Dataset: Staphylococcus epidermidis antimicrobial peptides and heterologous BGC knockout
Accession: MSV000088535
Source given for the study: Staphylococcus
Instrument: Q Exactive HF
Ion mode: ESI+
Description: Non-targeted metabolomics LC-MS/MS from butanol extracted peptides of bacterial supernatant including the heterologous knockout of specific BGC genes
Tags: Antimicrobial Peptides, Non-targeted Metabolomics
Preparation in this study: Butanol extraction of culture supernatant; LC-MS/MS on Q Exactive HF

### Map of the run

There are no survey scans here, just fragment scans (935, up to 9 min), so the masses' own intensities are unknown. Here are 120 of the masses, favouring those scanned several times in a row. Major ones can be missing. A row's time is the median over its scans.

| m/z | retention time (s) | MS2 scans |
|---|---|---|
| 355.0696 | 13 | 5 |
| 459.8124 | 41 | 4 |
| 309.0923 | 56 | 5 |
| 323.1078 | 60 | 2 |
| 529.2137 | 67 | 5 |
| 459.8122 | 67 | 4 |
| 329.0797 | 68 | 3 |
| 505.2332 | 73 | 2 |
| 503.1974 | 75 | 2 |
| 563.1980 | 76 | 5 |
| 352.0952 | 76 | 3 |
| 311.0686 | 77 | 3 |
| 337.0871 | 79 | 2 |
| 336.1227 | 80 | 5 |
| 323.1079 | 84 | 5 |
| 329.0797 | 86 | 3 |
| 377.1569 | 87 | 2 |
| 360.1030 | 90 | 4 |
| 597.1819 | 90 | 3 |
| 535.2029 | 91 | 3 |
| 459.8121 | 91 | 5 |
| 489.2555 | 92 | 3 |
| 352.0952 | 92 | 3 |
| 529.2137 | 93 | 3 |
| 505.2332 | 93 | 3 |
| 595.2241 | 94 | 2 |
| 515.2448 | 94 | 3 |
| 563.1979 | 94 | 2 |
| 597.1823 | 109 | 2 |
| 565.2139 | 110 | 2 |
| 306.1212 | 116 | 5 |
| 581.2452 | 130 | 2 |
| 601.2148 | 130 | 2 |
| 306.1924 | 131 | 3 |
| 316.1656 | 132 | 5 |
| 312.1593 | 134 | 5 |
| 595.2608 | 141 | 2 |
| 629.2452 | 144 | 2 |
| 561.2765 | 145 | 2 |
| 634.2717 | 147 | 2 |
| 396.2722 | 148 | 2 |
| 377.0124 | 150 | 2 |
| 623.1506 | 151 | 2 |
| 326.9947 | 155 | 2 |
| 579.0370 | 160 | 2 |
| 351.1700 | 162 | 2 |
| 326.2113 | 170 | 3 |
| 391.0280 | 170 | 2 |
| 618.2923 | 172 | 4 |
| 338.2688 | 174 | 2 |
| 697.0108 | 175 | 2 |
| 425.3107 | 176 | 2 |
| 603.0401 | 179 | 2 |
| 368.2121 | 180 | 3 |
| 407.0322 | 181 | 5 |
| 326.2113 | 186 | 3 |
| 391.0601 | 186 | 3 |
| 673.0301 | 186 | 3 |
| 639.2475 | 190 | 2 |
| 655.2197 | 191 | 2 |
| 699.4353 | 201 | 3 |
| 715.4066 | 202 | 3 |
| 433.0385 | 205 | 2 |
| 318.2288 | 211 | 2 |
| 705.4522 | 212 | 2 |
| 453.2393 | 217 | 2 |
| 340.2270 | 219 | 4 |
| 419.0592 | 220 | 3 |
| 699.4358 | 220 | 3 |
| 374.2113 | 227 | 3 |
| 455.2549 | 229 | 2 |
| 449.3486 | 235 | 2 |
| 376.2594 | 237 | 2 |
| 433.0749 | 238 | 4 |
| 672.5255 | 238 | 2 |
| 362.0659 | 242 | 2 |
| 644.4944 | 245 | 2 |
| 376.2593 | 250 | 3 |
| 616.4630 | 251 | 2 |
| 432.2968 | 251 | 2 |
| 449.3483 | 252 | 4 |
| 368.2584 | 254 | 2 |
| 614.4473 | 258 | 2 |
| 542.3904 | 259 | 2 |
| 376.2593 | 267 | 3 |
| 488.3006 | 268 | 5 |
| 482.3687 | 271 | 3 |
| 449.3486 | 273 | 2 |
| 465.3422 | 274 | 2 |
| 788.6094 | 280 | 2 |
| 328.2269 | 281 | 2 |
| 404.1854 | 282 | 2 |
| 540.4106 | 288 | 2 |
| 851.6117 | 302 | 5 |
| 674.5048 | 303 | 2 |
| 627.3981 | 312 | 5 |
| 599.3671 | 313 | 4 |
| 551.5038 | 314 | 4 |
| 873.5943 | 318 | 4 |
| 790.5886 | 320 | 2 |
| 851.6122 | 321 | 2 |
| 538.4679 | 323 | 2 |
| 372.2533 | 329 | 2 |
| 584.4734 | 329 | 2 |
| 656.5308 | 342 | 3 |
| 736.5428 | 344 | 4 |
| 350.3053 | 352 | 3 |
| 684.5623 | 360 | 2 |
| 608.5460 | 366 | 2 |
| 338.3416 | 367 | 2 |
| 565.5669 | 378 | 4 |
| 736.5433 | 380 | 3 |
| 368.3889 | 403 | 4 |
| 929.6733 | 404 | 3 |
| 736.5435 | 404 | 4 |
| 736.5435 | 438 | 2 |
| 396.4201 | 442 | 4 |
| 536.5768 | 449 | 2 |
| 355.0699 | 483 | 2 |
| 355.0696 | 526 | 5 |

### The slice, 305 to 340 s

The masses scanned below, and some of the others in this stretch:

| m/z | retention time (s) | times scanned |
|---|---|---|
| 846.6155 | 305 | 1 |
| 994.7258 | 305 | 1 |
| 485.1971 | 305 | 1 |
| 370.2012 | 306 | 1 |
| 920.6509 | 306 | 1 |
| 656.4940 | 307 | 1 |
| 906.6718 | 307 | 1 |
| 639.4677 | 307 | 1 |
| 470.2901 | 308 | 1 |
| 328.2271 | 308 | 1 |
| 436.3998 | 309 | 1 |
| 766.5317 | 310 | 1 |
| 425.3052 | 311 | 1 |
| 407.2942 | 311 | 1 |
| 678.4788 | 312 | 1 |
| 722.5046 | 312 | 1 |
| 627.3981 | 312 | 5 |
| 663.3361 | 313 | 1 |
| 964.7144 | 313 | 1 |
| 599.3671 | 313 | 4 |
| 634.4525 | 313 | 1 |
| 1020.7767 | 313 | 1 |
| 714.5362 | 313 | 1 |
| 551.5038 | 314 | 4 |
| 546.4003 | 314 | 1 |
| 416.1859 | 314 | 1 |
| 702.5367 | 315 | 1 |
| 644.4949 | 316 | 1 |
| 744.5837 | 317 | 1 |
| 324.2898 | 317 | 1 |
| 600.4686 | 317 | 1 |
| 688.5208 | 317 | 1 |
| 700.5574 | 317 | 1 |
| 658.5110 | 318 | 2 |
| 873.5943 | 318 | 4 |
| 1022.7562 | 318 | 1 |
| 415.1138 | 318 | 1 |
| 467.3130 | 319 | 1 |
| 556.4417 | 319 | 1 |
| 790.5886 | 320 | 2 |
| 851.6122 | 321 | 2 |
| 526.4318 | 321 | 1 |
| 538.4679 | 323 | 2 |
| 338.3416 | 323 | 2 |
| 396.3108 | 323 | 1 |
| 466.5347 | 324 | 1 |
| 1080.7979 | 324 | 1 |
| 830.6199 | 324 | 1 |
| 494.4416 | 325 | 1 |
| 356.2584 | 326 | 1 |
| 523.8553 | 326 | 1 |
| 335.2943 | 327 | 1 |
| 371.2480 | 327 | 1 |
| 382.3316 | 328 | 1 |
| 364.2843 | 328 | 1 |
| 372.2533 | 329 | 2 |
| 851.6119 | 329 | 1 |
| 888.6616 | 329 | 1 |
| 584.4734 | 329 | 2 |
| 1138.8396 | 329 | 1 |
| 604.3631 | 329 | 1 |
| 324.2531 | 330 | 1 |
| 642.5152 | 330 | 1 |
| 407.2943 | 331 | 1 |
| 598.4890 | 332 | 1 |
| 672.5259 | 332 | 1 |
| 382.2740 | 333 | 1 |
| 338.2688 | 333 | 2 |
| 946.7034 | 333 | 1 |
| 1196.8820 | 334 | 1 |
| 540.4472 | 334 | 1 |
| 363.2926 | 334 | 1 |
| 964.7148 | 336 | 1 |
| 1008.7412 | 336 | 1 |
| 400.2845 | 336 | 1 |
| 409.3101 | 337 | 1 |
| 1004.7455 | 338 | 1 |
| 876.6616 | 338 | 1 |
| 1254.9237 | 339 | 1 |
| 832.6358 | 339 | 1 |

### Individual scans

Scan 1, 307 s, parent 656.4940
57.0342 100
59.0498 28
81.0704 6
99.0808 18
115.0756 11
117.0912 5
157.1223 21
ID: Ion C33H70NO11+, likely [M+NH4]+ of C33H66O11; structure open. Confidence 0.96.
Fragment ions:
- 157.1223 C9H17O2+
- 117.0912 C6H13O2+
- 115.0756 C6H11O2+
- 99.0808 C6H11O+
- 81.0704 C6H9+
- 59.0498 C3H7O+
- 57.0342 C3H5O+
Chance of each structure for C33H66O11 [M+NH4]+:
- C=CCOCC(C)OCC(C)OCC(C)OCC(C)OCC(C)OCC(C)OCC(C)OCC(C)OCC(C)OCC(C)O (in silico) (10%)
- C=CCOC(C)COC(C)COC(C)COC(C)COC(C)COC(C)COC(C)COC(C)COC(C)COC(C)CO (in silico) (8%)
- CCC(C)(C)C(=O)OCC(C)OCC(C)OCC(C)OCC(C)OCC(C)OCC(C)OCC(C)OCC(C)OCC(C)O (3%)
- C=CCOCCCOCCCOCCCOCCCOCCCOCCCOCCCOCCCOCCCOCC(C)O (3%)
- none of these (76%)

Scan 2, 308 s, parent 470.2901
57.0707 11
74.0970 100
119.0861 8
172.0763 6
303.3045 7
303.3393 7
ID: Formula candidates: C28H40NO5+, score 0.72. If right, neutral C28H39NO5, [M+H]+. If C28H40NO5+: assigned product ions: 172.0763 C11H10NO+, 119.0861 C9H11+, 74.0970 C4H12N+, 57.0707 C4H9+.

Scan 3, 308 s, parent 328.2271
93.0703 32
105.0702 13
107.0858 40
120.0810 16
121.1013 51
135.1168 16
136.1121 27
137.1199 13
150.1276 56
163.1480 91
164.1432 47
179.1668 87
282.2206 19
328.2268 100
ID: Ion C21H30NO2+, likely [M+H]+ of C21H29NO2; structure open. Confidence 0.88.
Fragment ions:
- 328.2268 C21H30NO2+ (precursor)
- 164.1432 C11H18N+
- 163.1480 C12H19+
- 150.1276 C10H16N+
- 136.1121 C9H14N+
- 135.1168 C10H15+
- 121.1013 C9H13+
- 120.0810 C8H10N+
- 107.0858 C8H11+
- 105.0702 C8H9+
- 93.0703 C7H9+

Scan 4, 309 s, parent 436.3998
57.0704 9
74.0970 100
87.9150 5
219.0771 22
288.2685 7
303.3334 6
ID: Low-mass fragments fit 74.0970 C4H12N+, 57.0704 C4H9+.

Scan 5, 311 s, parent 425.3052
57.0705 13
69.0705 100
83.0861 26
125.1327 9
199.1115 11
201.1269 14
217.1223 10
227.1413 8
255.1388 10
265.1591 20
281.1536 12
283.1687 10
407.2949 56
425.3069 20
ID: The ion is C28H41O3+. Confidence 0.99.
Fragment ions:
- 425.3069 C28H41O3+ (precursor)
- 407.2949 C28H39O2+ (H2O lost)
- 281.1536 C19H21O2+
- 265.1591 C19H21O+
- 255.1388 C17H19O2+
- 217.1223 C14H17O2+
- 201.1269 C14H17O+
- 199.1115 C14H15O+
- 125.1327 C9H17+
- 83.0861 C6H11+
- 69.0705 C5H9+
- 57.0705 C4H9+

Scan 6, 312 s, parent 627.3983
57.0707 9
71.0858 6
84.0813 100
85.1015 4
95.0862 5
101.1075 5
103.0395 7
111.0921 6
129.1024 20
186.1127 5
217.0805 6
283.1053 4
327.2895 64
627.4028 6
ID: Formula candidates: C29H60N2O10P+, score 0.76. If right, neutral C29H59N2O10P, [M+H]+. If C29H60N2O10P+: peaks explained: 327.2895 C20H39O3+, 186.1127 C9H16NO3+, 129.1024 C6H13N2O+, 111.0921 C6H11N2+, 103.0395 C4H7O3+, 101.1075 C5H13N2+, 95.0862 C7H11+, 85.1015 C6H13+, 84.0813 C5H10N+, 71.0858 C5H11+, 57.0707 C4H9+.

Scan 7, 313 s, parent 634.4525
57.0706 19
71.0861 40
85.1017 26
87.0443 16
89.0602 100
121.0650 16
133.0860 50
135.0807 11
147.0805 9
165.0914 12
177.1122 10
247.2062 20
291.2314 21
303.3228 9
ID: The ion is C33H64NO10+. Confidence 1.00.
Fragment ions:
- 247.2062 C17H27O+
- 177.1122 C8H17O4+
- 165.0914 C10H13O2+
- 147.0805 C10H11O+
- 135.0807 C9H11O+
- 133.0860 C6H13O3+
- 121.0650 C8H9O+
- 89.0602 C4H9O2+
- 87.0443 C4H7O2+
- 85.1017 C6H13+
- 71.0861 C5H11+
- 57.0706 C4H9+

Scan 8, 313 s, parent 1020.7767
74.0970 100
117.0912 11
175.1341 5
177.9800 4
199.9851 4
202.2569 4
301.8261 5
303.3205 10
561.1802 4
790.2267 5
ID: Low-mass fragments fit 117.0912 C6H13O2+, 74.0970 C4H12N+.

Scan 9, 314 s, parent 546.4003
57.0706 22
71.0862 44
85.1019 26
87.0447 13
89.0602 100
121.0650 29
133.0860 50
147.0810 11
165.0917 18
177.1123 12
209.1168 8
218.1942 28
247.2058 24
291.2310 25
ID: Ion C29H56NO8+, likely [M+NH4]+ of C29H52O8; structure open. Confidence 0.97.
Fragment ions:
- 247.2058 C17H27O+
- 209.1168 C12H17O3+
- 165.0917 C10H13O2+
- 147.0810 C10H11O+
- 121.0650 C8H9O+
- 87.0447 C4H7O2+
- 85.1019 C6H13+
- 71.0862 C5H11+
- 57.0706 C4H9+
Chance of each structure for C29H52O8 [M+NH4]+:
- CCCCCCCCCc1ccc(OCCOCCOCCOCCOCCOCCOCCO)cc1 (49%)
- CCCCCCC(C)(C)c1ccc(OCCOCCOCCOCCOCCOCCOCCO)cc1 (6%)
- CCC(C)CCC(CC)c1ccc(OCCOCCOCCOCCOCCOCCOCCO)cc1 (5%)
- CC(C)CCCCCCc1ccc(OCCOCCOCCOCCOCCOCCOCCO)cc1 (3%)
- none of these (37%)

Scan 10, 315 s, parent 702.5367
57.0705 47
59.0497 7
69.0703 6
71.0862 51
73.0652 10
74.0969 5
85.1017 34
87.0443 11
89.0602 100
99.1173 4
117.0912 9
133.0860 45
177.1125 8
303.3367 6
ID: Ion C35H76NO12+, likely [M+NH4]+ of C35H72O12; structure open. Confidence 0.95. Class: Organooxygen compounds.
Fragment ions:
- 177.1125 C8H17O4+
- 133.0860 C6H13O3+
- 117.0912 C6H13O2+
- 99.1173 C7H15+
- 89.0602 C4H9O2+
- 87.0443 C4H7O2+
- 85.1017 C6H13+
- 73.0652 C4H9O+
- 71.0862 C5H11+
- 69.0703 C5H9+
- 59.0497 C3H7O+
- 57.0705 C4H9+

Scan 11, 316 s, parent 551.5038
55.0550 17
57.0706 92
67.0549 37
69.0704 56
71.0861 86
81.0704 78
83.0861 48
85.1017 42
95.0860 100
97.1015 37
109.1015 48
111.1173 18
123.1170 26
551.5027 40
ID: The ion is C35H67O4+. Confidence 1.00.
Fragment ions:
- 551.5027 C35H67O4+ (precursor)
- 123.1170 C9H15+
- 111.1173 C8H15+
- 109.1015 C8H13+
- 97.1015 C7H13+
- 95.0860 C7H11+
- 85.1017 C6H13+
- 83.0861 C6H11+
- 81.0704 C6H9+
- 71.0861 C5H11+
- 69.0704 C5H9+
- 67.0549 C5H7+
- 57.0706 C4H9+
- 55.0550 C4H7+

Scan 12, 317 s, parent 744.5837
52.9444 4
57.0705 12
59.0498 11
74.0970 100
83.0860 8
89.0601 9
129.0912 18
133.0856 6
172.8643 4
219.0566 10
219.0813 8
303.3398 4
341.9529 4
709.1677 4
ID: Ion formula probably C38H82NO12+. A better scan would help confirm this. Confidence 0.84.
Fragment ions:
- 219.0813 C16H11O+
- 133.0856 C6H13O3+
- 129.0912 C7H13O2+
- 89.0601 C4H9O2+
- 83.0860 C6H11+
- 59.0498 C3H7O+
- 57.0705 C4H9+

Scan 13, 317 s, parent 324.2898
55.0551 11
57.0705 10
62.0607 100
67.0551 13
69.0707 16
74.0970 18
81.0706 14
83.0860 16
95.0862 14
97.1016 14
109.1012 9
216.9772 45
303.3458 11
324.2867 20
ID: N-acylethanolamine; NAE 18:2; C20H37NO2; [M+H]+. Double-bond position and branching are not determined.
Fragment ions:
- 324.2867 C20H38NO2+ (precursor)
- 109.1012 C8H13+
- 97.1016 C7H13+
- 95.0862 C7H11+
- 83.0860 C6H11+
- 81.0706 C6H9+
- 74.0970 C4H12N+
- 69.0707 C5H9+
- 67.0551 C5H7+
- 62.0607 C2H8NO+
- 57.0705 C4H9+
- 55.0551 C4H7+

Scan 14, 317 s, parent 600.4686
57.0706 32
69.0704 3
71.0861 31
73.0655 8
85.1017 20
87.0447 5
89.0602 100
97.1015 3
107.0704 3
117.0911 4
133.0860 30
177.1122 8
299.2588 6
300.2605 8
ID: Neutral formula C30H62O10 ([M+NH4]+); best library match Polidocanol, SMILES CCCCCCCCCCCCOCCOCCOCCOCCOCCOCCOCCOCCOCCO. The spectrum does not place double bonds or branches.
Fragment ions:
- 177.1122 C8H17O4+
- 133.0860 C6H13O3+
- 117.0911 C6H13O2+
- 107.0704 C4H11O3+
- 97.1015 C7H13+
- 89.0602 C4H9O2+
- 87.0447 C4H7O2+
- 85.1017 C6H13+
- 73.0655 C4H9O+
- 71.0861 C5H11+
- 69.0704 C5H9+
- 57.0706 C4H9+

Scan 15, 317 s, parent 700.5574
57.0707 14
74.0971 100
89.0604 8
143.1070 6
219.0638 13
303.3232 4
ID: Low-mass fragments fit 143.1070 C8H15O2+, 89.0604 C4H9O2+, 74.0971 C4H12N+.

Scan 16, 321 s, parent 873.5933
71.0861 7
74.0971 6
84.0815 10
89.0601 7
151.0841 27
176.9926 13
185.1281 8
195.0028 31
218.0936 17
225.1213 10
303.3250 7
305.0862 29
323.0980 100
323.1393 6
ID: Ion C44H87N2NaO11P+, likely [M+Na]+ of C44H87N2O11P; structure open.

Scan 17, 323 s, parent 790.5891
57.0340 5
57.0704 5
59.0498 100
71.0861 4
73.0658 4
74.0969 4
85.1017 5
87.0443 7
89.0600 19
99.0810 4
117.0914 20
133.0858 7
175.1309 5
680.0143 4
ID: Ion C39H84NO14+, likely [M+NH4]+ of C39H80O14; structure open. Confidence 0.92. Class: Organooxygen compounds.
Fragment ions:
- 133.0858 C6H13O3+
- 117.0914 C6H13O2+
- 89.0600 C4H9O2+
- 87.0443 C4H7O2+
- 85.1017 C6H13+
- 73.0658 C4H9O+
- 59.0498 C3H7O+
- 57.0704 C4H9+
- 57.0340 C3H5O+
Chance of each structure for C39H80O14 [M+NH4]+:
- CC(O)COC(C)COC(C)COC(C)COC(C)COC(C)COC(C)COC(C)COC(C)COC(C)COC(C)COC(C)COC(C)CO (51%)
- none of these (49%)

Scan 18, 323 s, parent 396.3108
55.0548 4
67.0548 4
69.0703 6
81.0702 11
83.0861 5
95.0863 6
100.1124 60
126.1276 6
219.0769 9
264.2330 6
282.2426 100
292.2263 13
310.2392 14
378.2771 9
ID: The ion is C23H42NO4+. Confidence 0.97.
Fragment ions:
- 310.2392 C18H32NO3+ (C5H10O lost)
- 282.2426 C17H32NO2+
- 264.2330 C17H30NO+
- 126.1276 C8H16N+
- 100.1124 C6H14N+
- 95.0863 C7H11+
- 83.0861 C6H11+
- 81.0702 C6H9+
- 69.0703 C5H9+
- 67.0548 C5H7+
- 55.0548 C4H7+

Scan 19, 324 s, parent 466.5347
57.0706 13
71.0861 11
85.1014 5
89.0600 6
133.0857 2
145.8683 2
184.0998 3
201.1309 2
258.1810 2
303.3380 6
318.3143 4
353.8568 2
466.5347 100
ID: The ion is C32H68N+. Confidence 0.95.
Fragment ions:
- 466.5347 C32H68N+ (precursor)
- 85.1014 C6H13+
- 71.0861 C5H11+
- 57.0706 C4H9+

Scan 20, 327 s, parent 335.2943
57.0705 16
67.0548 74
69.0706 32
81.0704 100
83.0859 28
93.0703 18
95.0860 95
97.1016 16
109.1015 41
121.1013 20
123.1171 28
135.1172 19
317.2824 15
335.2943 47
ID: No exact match. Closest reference: FA 18:2;O ([M+H-H2O]+ 279.2319), shifted by +56.0626 (+C4H8). That gives C22H39O2+. Suggests C4H8 more (longer chain).
Fragment ions:
- 335.2943 C22H39O2+ (precursor)
- 135.1172 C10H15+
- 123.1171 C9H15+
- 121.1013 C9H13+
- 109.1015 C8H13+
- 97.1016 C7H13+
- 95.0860 C7H11+
- 93.0703 C7H9+
- 83.0859 C6H11+
- 81.0704 C6H9+
- 69.0706 C5H9+
- 67.0548 C5H7+
- 57.0705 C4H9+

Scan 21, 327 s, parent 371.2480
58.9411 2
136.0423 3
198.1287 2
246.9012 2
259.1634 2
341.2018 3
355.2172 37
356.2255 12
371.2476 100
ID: The ion is C26H31N2+. Confidence 0.99.
Fragment ions:
- 371.2476 C26H31N2+ (precursor)
- 356.2255 C25H28N2+•
- 355.2172 C25H27N2+ (CH4 lost)
- 341.2018 C24H25N2+ (C2H6 lost)
- 198.1287 C14H16N+

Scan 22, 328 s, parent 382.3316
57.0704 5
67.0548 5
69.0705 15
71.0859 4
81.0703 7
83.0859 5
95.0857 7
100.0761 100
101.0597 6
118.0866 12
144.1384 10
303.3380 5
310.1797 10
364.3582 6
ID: A weak lead: FA 18:1 amide of valine, C23H43NO3, [M+H]+. Confidence 0.64.
Fragment ions:
- 144.1384 C8H18NO+
- 118.0866 C5H12NO2+
- 101.0597 C5H9O2+
- 100.0761 C5H10NO+
- 95.0857 C7H11+
- 83.0859 C6H11+
- 81.0703 C6H9+
- 69.0705 C5H9+
- 67.0548 C5H7+
- 57.0704 C4H9+

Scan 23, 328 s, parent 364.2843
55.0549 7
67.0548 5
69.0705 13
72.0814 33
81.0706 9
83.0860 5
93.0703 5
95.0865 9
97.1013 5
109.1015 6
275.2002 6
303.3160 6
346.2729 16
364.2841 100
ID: The ion is C22H38NO3+. Confidence 1.00.
Fragment ions:
- 364.2841 C22H38NO3+ (precursor)
- 109.1015 C8H13+
- 97.1013 C7H13+
- 95.0865 C7H11+
- 93.0703 C7H9+
- 83.0860 C6H11+
- 81.0706 C6H9+
- 72.0814 C4H10N+
- 69.0705 C5H9+
- 67.0548 C5H7+
- 55.0549 C4H7+

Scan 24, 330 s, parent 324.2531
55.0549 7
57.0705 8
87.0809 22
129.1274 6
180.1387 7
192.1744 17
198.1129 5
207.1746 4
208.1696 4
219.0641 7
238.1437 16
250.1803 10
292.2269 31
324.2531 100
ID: The ion is C19H34NO3+. Confidence 1.00.
Fragment ions:
- 324.2531 C19H34NO3+ (precursor)
- 292.2269 C18H30NO2+ (CH4O lost)
- 250.1803 C15H24NO2+ (C4H10O lost)
- 238.1437 C13H20NO3+ (C6H14 lost)
- 208.1696 C13H22NO+
- 207.1746 C14H23O+
- 198.1129 C10H16NO3+
- 192.1744 C13H22N+
- 180.1387 C11H18NO+
- 129.1274 C8H17O+
- 87.0809 C5H11O+
- 57.0705 C4H9+
- 55.0549 C4H7+

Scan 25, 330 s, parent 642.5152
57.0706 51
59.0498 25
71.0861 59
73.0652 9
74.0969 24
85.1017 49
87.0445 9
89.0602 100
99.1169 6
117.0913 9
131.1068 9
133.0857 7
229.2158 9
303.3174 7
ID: The ion is C33H72NO10+. Confidence 0.98. Class: Organooxygen compounds.
Fragment ions:
- 133.0857 C6H13O3+
- 131.1068 C7H15O2+
- 117.0913 C6H13O2+
- 99.1169 C7H15+
- 89.0602 C4H9O2+
- 87.0445 C4H7O2+
- 85.1017 C6H13+
- 73.0652 C4H9O+
- 71.0861 C5H11+
- 59.0498 C3H7O+
- 57.0706 C4H9+

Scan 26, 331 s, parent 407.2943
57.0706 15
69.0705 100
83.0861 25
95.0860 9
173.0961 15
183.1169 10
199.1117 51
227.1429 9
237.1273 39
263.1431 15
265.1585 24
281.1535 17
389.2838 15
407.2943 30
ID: The ion is C28H39O2+. Confidence 0.97.
Fragment ions:
- 407.2943 C28H39O2+ (precursor)
- 389.2838 C28H37O+ (H2O lost)
- 281.1535 C19H21O2+
- 265.1585 C19H21O+
- 263.1431 C19H19O+
- 237.1273 C17H17O+
- 227.1429 C16H19O+
- 199.1117 C14H15O+
- 183.1169 C14H15+
- 173.0961 C12H13O+
- 95.0860 C7H11+
- 83.0861 C6H11+
- 69.0705 C5H9+
- 57.0706 C4H9+

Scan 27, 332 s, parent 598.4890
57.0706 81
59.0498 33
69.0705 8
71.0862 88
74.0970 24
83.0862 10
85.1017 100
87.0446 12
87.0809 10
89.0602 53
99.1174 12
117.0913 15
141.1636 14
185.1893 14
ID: The ion is C31H68NO9+. Confidence 0.91.
Fragment ions:
- 141.1636 C10H21+
- 117.0913 C6H13O2+
- 99.1174 C7H15+
- 87.0809 C5H11O+
- 87.0446 C4H7O2+
- 85.1017 C6H13+
- 83.0862 C6H11+
- 71.0862 C5H11+
- 69.0705 C5H9+
- 59.0498 C3H7O+
- 57.0706 C4H9+

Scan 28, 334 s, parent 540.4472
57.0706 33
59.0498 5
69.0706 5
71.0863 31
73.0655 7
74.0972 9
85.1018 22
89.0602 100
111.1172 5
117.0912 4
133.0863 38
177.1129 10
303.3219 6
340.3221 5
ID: Ion C28H62NO8+, likely [M+NH4]+ of C28H58O8; structure open. Confidence 0.97. Class: Organooxygen compounds.
Fragment ions:
- 111.1172 C8H15+
- 85.1018 C6H13+
- 73.0655 C4H9O+
- 71.0863 C5H11+
- 69.0706 C5H9+
- 59.0498 C3H7O+
- 57.0706 C4H9+
Chance of each structure for C28H58O8 [M+NH4]+:
- CCCCCCCCCCCCCCOCCOCCOCCOCCOCCOCCOCCO (48%)
- none of these (52%)

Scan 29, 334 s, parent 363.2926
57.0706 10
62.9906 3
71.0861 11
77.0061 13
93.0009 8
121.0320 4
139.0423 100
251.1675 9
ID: Formula candidates: C20H43O3S+, score 0.31. Low-mass fragments fit 71.0861 C5H11+.

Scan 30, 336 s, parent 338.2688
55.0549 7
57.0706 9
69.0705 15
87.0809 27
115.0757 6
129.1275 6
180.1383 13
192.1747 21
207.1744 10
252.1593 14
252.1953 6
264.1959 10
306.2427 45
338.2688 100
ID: The ion is C20H36NO3+. Confidence 1.00.
Fragment ions:
- 338.2688 C20H36NO3+ (precursor)
- 306.2427 C19H32NO2+ (CH4O lost)
- 264.1959 C16H26NO2+ (C4H10O lost)
- 252.1593 C14H22NO3+ (C6H14 lost)
- 207.1744 C14H23O+
- 192.1747 C13H22N+
- 180.1383 C11H18NO+
- 129.1275 C8H17O+
- 115.0757 C6H11O2+
- 87.0809 C5H11O+
- 69.0705 C5H9+
- 57.0706 C4H9+
- 55.0549 C4H7+

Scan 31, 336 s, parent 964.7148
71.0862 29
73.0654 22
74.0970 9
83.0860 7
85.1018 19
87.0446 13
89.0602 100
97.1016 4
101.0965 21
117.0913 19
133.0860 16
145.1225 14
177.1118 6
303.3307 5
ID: Ion C48H102NO17+, likely [M+NH4]+ of C48H98O17; structure open. A better scan would help confirm this. Confidence 0.90.
Fragment ions:
- 177.1118 C8H17O4+
- 145.1225 C8H17O2+
- 133.0860 C6H13O3+
- 117.0913 C6H13O2+
- 101.0965 C6H13O+
- 97.1016 C7H13+
- 89.0602 C4H9O2+
- 87.0446 C4H7O2+
- 85.1018 C6H13+
- 83.0860 C6H11+
- 73.0654 C4H9O+
- 71.0862 C5H11+

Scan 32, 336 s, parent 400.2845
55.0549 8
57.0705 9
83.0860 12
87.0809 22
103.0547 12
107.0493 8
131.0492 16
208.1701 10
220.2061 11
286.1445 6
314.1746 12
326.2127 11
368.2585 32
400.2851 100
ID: Ion C25H38NO3+, likely [M+H]+ of C25H37NO3; structure open. Confidence 0.90.
Fragment ions:
- 400.2851 C25H38NO3+ (precursor)
- 368.2585 C24H34NO2+ (CH4O lost)
- 326.2127 C21H28NO2+ (C4H10O lost)
- 286.1445 C17H20NO3+
- 220.2061 C15H26N+
- 208.1701 C13H22NO+
- 131.0492 C9H7O+
- 107.0493 C7H7O+
- 103.0547 C8H7+
- 87.0809 C5H11O+
- 83.0860 C6H11+
- 57.0705 C4H9+
- 55.0549 C4H7+

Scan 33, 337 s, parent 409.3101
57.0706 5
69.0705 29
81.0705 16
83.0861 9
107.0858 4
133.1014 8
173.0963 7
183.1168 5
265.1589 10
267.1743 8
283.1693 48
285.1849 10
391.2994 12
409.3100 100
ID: The ion is C28H41O2+. Confidence 1.00. Class: Steroids and steroid derivatives.
Fragment ions:
- 409.3100 C28H41O2+ (precursor)
- 391.2994 C28H39O+ (H2O lost)
- 285.1849 C19H25O2+
- 283.1693 C19H23O2+
- 267.1743 C19H23O+
- 265.1589 C19H21O+
- 183.1168 C14H15+
- 173.0963 C12H13O+
- 133.1014 C10H13+
- 107.0858 C8H11+
- 83.0861 C6H11+
- 81.0705 C6H9+
- 69.0705 C5H9+
- 57.0706 C4H9+

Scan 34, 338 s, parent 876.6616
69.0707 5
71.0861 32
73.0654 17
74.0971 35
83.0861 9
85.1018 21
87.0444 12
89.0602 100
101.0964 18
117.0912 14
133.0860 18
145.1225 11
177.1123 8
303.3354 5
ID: The ion is C44H94NO15+. Confidence 0.92.
Fragment ions:
- 177.1123 C8H17O4+
- 145.1225 C8H17O2+
- 133.0860 C6H13O3+
- 117.0912 C6H13O2+
- 101.0964 C6H13O+
- 89.0602 C4H9O2+
- 87.0444 C4H7O2+
- 85.1018 C6H13+
- 83.0861 C6H11+
- 73.0654 C4H9O+
- 71.0861 C5H11+
- 69.0707 C5H9+

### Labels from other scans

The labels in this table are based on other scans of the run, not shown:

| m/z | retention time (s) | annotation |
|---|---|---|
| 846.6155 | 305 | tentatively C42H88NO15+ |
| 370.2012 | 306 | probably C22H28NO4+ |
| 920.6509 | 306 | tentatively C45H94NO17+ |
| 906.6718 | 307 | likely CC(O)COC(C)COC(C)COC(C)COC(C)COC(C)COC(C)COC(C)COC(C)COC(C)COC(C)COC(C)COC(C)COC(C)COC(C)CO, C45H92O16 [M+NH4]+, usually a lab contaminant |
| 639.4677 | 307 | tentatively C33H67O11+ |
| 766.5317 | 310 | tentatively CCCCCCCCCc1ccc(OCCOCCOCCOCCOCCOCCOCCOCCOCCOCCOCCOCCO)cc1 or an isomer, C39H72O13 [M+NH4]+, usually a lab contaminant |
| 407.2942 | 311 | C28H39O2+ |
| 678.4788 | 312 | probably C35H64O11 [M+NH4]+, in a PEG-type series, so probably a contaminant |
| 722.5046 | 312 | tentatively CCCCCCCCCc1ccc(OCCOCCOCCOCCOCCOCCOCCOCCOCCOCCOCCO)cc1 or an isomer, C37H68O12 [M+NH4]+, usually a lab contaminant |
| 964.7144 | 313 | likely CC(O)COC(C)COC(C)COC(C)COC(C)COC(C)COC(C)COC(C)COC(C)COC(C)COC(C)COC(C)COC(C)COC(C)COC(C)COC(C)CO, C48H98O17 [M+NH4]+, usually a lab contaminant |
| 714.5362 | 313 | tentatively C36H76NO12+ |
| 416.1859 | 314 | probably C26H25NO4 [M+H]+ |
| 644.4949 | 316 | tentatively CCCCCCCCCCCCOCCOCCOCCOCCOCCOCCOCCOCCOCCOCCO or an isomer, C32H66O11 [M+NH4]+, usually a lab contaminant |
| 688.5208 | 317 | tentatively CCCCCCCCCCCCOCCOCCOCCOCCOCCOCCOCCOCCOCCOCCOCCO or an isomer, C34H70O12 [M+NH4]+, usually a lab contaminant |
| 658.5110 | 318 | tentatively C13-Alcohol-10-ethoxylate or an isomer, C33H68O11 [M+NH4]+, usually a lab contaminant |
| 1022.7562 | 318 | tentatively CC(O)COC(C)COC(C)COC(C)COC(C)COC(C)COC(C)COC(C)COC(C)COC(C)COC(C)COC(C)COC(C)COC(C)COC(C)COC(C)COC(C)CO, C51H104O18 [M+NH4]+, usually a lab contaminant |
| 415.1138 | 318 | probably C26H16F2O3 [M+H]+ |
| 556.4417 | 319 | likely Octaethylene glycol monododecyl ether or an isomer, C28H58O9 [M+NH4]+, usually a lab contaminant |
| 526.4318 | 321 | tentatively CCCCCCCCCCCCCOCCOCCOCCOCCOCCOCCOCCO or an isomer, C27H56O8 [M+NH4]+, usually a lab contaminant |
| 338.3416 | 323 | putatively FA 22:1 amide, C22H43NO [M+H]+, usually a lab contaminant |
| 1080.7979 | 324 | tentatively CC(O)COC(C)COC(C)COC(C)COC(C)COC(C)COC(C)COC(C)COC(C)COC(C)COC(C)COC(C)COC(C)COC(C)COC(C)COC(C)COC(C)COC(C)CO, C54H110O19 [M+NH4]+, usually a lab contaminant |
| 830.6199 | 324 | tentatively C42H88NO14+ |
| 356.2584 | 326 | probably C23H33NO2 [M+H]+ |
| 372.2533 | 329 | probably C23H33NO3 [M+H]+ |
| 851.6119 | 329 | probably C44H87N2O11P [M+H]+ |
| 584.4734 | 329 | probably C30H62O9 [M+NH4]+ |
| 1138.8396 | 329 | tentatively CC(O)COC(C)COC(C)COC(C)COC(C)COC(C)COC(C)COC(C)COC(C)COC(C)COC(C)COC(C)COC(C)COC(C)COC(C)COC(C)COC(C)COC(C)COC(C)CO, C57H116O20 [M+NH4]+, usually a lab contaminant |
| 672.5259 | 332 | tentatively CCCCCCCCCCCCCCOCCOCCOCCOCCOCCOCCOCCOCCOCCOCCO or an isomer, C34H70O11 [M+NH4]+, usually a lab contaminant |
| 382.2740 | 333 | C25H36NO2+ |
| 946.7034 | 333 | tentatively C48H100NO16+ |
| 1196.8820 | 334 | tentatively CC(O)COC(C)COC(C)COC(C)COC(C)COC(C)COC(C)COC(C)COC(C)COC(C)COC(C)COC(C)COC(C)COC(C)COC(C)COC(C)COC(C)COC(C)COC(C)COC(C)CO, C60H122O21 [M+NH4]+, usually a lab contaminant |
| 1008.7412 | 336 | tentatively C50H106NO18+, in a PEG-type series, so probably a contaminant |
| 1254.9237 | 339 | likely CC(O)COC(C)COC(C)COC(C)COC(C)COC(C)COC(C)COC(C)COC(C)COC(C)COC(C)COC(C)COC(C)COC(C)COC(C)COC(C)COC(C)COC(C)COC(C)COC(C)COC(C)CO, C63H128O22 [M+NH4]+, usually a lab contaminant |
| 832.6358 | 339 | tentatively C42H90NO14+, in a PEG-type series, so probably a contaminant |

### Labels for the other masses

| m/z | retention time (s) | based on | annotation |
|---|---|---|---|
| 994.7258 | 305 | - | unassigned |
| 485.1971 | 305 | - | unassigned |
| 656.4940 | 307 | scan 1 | probably C33H66O11 [M+NH4]+ |
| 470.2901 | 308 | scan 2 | unassigned |
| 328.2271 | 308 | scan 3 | probably C21H29NO2 [M+H]+ |
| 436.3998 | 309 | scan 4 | unassigned |
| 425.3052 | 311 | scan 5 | C28H41O3+ |
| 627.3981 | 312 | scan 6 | unassigned |
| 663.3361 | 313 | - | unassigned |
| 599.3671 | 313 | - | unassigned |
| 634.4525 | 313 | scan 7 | C33H64NO10+, in a PEG-type series, so probably a contaminant |
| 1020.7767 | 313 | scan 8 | unassigned |
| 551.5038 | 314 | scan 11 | C35H67O4+ |
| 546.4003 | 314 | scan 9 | probably C29H52O8 [M+NH4]+, in a PEG-type series, so probably a contaminant |
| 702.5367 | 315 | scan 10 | probably C35H72O12 [M+NH4]+ |
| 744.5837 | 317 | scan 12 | tentatively C38H82NO12+ |
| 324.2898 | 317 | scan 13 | NAE 18:2, C20H37NO2 [M+H]+ |
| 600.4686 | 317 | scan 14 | putatively Polidocanol or an isomer, C30H62O10 [M+NH4]+, usually a lab contaminant |
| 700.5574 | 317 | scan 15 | unassigned |
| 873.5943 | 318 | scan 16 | probably C44H87N2O11P [M+Na]+ |
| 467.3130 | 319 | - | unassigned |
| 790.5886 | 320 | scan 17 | probably C39H80O14 [M+NH4]+ |
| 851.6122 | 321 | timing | probably [M+H]+ of the molecule that gives 873.5943 (C44H87N2O11P) |
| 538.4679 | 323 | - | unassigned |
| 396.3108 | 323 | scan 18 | C23H42NO4+ |
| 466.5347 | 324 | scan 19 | C32H68N+ |
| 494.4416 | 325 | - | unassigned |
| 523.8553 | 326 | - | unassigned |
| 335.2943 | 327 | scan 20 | C22H39O2+ |
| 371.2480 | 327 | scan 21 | C26H31N2+ |
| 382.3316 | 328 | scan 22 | tentatively FA 18:1 amide of valine, C23H43NO3 [M+H]+ |
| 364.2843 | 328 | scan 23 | C22H38NO3+ |
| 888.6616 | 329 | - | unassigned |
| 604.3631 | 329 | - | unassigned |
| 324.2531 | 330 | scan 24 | C19H34NO3+ |
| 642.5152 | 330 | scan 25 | C33H72NO10+ |
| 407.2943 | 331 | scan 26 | C28H39O2+ |
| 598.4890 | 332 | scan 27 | C31H68NO9+ |
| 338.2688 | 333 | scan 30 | C20H36NO3+ |
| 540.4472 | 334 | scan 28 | probably C28H58O8 [M+NH4]+ |
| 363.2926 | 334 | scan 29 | unassigned |
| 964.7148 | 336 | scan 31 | probably C48H98O17 [M+NH4]+, in a PEG-type series, so probably a contaminant |
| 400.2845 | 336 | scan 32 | probably C25H37NO3 [M+H]+ |
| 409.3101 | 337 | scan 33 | C28H41O2+ |
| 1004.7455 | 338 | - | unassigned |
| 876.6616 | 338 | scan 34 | C44H94NO15+, in a PEG-type series, so probably a contaminant |

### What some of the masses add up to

- At 318 s, 2 masses probably come from one molecule, C44H87N2O11P: 873.5943 [M+Na]+ and 851.6122 [M+H]+.